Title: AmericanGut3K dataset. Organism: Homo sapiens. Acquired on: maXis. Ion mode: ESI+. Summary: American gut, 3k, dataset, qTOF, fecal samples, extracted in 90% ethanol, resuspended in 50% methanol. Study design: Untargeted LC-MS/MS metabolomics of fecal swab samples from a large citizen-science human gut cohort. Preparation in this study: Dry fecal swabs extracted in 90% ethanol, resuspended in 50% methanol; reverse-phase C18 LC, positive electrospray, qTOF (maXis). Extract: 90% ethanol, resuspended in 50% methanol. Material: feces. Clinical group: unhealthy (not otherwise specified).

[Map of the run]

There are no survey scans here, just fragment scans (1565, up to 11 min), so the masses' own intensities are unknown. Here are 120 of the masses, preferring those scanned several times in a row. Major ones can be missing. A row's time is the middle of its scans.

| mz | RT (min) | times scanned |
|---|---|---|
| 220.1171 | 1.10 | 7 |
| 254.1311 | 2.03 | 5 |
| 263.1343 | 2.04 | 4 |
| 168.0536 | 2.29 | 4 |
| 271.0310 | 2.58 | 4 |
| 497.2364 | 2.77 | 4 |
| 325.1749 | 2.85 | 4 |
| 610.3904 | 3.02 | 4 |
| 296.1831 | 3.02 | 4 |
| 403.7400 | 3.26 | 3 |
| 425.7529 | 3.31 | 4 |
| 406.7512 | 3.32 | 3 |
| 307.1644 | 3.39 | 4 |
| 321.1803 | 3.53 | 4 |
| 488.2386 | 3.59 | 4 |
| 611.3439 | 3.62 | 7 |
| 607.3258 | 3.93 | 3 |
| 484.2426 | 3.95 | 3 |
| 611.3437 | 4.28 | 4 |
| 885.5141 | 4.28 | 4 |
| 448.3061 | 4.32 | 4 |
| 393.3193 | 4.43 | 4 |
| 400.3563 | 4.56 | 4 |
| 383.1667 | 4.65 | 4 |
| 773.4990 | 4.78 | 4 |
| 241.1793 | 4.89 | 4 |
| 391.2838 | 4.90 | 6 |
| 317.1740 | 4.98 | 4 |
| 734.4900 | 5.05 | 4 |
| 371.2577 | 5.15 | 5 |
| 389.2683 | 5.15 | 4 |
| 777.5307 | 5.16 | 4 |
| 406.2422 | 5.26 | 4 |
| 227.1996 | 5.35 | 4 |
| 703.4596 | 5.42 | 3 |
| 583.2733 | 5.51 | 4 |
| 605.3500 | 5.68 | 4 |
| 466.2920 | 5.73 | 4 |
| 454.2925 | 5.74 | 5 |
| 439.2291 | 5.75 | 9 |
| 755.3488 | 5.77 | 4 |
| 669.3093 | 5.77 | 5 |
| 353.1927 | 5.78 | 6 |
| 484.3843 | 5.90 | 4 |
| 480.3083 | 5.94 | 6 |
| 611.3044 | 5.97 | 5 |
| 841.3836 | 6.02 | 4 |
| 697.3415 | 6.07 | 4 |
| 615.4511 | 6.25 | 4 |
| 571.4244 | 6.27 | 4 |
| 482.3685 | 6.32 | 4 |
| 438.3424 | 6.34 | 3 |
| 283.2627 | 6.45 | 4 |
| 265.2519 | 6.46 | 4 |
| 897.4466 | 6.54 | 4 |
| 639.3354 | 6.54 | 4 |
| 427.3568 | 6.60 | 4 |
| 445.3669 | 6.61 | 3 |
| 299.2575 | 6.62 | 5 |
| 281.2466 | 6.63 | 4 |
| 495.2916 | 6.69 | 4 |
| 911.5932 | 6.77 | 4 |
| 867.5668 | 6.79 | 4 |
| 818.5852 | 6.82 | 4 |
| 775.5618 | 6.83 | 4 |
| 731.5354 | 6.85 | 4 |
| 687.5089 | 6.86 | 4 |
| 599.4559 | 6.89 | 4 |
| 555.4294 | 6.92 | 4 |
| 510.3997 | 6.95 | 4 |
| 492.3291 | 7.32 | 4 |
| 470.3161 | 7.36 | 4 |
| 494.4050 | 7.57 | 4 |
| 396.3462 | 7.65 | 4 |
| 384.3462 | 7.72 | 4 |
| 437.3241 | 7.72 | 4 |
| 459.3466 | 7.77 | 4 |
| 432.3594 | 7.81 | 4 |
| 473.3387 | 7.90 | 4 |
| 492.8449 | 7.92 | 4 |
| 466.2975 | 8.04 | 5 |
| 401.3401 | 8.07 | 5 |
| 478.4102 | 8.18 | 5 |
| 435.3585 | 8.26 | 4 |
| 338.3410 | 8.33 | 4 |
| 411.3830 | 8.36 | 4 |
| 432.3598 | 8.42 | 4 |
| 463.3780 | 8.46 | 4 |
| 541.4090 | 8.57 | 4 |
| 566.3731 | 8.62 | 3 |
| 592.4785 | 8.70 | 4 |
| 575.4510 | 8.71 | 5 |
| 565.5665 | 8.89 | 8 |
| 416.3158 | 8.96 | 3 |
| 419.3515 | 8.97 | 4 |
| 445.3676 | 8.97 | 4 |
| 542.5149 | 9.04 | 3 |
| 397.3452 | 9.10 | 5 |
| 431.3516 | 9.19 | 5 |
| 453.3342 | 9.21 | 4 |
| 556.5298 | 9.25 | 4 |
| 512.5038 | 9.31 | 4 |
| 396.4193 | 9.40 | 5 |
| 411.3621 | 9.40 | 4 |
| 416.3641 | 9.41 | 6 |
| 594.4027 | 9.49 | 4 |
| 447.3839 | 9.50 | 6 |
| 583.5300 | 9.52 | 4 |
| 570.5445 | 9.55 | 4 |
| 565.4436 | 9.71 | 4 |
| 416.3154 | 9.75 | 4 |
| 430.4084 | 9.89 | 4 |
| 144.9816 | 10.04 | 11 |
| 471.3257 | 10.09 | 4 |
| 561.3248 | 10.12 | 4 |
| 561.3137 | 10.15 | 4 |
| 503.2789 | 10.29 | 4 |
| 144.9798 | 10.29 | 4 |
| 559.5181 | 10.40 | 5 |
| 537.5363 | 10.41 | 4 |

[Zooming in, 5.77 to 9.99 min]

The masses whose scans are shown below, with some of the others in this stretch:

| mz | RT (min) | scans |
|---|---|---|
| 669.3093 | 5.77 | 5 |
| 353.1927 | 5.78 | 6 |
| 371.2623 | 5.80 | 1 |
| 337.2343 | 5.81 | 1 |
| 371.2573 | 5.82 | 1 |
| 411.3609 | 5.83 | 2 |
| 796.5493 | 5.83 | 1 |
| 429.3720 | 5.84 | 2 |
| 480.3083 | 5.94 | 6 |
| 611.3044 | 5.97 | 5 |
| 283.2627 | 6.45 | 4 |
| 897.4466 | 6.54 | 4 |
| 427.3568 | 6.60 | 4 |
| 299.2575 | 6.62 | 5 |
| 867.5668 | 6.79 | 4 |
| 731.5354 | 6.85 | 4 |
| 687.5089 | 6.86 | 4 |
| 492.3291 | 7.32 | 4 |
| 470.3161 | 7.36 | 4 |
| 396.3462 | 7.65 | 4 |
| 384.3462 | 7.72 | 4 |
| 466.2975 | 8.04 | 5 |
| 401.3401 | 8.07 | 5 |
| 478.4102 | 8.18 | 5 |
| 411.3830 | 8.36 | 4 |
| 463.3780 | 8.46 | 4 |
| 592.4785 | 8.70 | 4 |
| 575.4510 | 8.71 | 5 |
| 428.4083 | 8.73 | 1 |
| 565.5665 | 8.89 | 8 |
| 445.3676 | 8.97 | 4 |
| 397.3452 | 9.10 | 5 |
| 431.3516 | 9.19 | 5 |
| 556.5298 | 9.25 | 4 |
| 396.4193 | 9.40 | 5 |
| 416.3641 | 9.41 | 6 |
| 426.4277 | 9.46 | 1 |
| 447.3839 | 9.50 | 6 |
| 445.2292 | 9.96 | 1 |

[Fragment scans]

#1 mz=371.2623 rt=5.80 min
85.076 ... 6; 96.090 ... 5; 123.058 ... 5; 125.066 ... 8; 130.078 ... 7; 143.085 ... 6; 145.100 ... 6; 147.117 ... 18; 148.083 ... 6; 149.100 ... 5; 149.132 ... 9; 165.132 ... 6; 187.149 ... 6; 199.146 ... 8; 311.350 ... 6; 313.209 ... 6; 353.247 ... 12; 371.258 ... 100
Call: Fragments with one fitting formula: 149.132 C11H17+, 147.117 C11H15+, 143.085 C11H11+, 85.076 C4H9N2+. No confident formula. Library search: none.

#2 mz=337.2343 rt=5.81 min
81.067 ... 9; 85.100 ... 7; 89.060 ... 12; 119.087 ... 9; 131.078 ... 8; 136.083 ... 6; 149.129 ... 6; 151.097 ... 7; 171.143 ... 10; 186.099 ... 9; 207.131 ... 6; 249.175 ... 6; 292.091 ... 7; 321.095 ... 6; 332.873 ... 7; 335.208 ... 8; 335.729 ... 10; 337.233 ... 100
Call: Best ion formula, uncertain: C18H34NaO4+. This ion alone may not settle the call.

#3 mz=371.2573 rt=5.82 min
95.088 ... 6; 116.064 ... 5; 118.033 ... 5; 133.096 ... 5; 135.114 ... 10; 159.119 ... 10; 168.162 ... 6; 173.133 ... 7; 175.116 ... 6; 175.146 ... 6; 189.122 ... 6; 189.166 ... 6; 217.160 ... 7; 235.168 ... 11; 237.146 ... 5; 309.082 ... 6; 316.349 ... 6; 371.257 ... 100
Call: Best ion formula, uncertain: C24H35O3+.

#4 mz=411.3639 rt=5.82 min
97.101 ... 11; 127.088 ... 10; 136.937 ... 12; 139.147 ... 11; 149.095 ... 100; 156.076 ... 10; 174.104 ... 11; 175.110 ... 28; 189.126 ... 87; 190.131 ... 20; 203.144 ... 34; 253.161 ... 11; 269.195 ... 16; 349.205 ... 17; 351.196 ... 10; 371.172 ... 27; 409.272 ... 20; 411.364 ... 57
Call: Best ion formula, uncertain: C29H47O+. This ion alone may not settle the call.

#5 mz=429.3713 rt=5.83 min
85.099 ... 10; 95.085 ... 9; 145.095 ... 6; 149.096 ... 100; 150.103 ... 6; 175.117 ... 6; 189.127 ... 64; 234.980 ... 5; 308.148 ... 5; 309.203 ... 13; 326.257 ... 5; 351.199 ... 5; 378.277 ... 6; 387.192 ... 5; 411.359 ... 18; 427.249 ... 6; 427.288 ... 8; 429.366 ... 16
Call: Best ion formula, uncertain: C29H49O2+. Estimated probability 0.86.
Assigned peaks:
  m/z 95.085 C7H11+
  m/z 149.096 C10H13O+
  m/z 189.127 C13H17O+
  m/z 411.359 C29H47O+

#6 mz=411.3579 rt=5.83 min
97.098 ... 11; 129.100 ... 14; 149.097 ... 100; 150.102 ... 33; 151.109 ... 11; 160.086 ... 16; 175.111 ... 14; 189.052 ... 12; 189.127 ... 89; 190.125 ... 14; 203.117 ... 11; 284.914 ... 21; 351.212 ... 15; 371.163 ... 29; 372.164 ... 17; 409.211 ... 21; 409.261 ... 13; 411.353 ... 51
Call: Fragments with one fitting formula: 160.086 C9H10N3+, 149.097 C10H13O+. No confident formula. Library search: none.

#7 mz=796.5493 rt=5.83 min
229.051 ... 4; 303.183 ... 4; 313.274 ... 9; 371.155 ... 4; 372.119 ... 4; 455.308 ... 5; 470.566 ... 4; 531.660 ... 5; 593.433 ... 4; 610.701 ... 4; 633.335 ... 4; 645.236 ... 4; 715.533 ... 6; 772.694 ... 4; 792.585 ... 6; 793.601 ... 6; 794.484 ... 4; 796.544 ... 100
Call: Best ion formula, uncertain: C42H80NNaO9P+. This ion alone may not settle the call.

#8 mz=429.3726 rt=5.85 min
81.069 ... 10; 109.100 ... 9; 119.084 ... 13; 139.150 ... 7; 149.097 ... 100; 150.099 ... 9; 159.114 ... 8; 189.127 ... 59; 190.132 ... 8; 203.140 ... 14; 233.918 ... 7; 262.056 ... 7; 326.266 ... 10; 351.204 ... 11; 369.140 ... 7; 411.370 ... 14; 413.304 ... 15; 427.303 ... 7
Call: Ion formula C29H49O2+; adduct and structure open. Estimated probability 0.95.
Assigned peaks:
  m/z 81.069 C6H9+
  m/z 109.100 C8H13+
  m/z 119.084 C9H11+
  m/z 149.097 C10H13O+
  m/z 189.127 C13H17O+

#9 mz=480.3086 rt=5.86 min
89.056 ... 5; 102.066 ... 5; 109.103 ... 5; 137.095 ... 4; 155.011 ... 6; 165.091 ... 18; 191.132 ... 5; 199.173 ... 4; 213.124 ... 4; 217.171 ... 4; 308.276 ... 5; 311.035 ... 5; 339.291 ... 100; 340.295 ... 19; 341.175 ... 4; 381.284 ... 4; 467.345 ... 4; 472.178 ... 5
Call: Level 3: LPE 18:1 | C23H46NO7P | [M+H]+. The chain is known only by its carbons and double bonds.
Assigned peaks:
  m/z 137.095 C9H13O+
  m/z 165.091 C10H13O2+
  m/z 213.124 C8H22O4P+
  m/z 339.291 C21H39O3+

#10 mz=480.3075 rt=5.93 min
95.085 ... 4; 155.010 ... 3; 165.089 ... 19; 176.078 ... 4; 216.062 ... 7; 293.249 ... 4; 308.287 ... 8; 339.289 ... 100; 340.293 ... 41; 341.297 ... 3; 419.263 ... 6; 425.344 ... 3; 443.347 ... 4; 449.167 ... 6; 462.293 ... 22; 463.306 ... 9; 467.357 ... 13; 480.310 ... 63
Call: lysophosphatidylethanolamine; LPE 18:1; C23H46NO7P; [M+H]+. The chain is known only by its carbons and double bonds.
Assigned peaks:
  m/z 216.062 C5H15NO6P+
  m/z 339.289 C21H39O3+
  m/z 480.310 C23H47NO7P+ (precursor)

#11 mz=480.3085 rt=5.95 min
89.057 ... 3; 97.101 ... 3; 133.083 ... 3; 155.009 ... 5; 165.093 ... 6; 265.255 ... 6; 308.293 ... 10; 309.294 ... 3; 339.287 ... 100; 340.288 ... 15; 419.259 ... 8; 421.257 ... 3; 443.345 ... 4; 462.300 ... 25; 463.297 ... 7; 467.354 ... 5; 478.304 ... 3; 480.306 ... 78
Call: Fragments are those of a lysophosphatidylethanolamine. Mass fits LPE 18:1, C23H46NO7P, as [M+H]+. Double-bond position and branching are not determined.
Assigned peaks:
  m/z 155.009 C3H8O5P+
  m/z 308.293 C20H38NO+
  m/z 339.287 C21H39O3+
  m/z 480.306 C23H47NO7P+ (precursor)

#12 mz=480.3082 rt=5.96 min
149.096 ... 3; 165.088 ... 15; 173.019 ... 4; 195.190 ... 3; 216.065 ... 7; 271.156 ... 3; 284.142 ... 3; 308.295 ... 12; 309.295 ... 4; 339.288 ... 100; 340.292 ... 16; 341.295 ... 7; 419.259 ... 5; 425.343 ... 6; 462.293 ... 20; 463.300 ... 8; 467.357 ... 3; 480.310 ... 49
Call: [M+H]+ of LPE 18:1, C23H46NO7P (rule-based lipid annotation). The chain is known only by its carbons and double bonds.
Assigned peaks:
  m/z 308.295 C20H38NO+
  m/z 339.288 C21H39O3+
  m/z 480.310 C23H47NO7P+ (precursor)

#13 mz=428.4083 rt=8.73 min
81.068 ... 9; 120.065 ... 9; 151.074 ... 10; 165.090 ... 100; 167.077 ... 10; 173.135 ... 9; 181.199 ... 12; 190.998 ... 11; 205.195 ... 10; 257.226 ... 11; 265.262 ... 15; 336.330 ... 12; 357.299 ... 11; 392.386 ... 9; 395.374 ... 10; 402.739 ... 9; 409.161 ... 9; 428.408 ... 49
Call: Fragments with one fitting formula: 120.065 C4H10NO3+. Candidate ion formulas, none certain: C26H54NO3+ 0.29. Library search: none.

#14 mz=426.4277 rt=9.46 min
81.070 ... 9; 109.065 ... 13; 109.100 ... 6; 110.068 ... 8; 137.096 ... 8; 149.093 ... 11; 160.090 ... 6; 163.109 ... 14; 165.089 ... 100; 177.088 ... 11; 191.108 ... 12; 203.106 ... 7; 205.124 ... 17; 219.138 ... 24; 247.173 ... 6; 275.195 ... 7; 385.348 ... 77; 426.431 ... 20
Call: Best ion formula, uncertain: C27H56NO2+. This scan alone may not settle the call. Much of the strong signal is not assigned to this ion.

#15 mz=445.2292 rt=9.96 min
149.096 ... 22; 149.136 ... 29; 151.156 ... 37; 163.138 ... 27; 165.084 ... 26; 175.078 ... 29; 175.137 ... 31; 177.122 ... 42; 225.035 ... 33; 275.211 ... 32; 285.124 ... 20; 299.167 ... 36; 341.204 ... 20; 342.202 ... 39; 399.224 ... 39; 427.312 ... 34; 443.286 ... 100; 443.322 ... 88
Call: Mass differences fit CH2O2 to 399.224. Fragments with one fitting formula: 149.096 C10H13O+. No confident formula. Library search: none.

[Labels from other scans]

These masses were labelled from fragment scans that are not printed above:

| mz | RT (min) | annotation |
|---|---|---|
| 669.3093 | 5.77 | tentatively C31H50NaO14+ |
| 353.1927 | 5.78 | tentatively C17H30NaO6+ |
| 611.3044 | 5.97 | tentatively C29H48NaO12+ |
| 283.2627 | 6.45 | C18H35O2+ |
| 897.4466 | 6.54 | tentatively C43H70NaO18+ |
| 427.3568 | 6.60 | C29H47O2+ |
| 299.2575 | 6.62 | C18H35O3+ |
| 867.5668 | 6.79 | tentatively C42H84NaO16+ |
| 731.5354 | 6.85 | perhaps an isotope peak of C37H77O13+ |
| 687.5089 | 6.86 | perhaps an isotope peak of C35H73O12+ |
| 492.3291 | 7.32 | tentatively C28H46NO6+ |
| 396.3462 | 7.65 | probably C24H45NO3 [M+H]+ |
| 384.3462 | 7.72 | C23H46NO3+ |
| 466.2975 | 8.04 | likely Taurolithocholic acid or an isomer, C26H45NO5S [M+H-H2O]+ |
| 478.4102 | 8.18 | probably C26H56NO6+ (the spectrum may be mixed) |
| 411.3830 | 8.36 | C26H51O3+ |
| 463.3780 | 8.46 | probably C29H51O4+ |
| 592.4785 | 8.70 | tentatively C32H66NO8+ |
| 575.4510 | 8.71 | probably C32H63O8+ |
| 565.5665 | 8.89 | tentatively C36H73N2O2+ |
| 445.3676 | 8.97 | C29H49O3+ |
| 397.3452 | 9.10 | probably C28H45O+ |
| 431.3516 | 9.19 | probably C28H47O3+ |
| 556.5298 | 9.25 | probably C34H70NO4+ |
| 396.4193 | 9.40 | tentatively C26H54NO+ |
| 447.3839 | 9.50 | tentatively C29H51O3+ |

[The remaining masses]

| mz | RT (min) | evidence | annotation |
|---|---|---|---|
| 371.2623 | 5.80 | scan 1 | unknown |
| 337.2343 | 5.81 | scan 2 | tentatively C18H34NaO4+ |
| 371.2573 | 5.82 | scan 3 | tentatively C24H35O3+ |
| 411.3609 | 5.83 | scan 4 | tentatively C29H47O+ |
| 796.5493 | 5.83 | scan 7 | tentatively C42H80NNaO9P+ |
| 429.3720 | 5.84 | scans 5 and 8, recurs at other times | tentatively C29H49O2+ (perhaps background, or a peak's tail) |
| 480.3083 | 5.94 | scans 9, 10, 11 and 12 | LPE 18:1, C23H46NO7P [M+H]+ |
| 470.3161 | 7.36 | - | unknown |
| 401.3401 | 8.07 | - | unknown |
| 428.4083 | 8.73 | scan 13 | unknown |
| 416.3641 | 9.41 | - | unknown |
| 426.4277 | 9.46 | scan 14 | tentatively C27H56NO2+ (the spectrum may be mixed) |
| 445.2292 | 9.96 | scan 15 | unknown |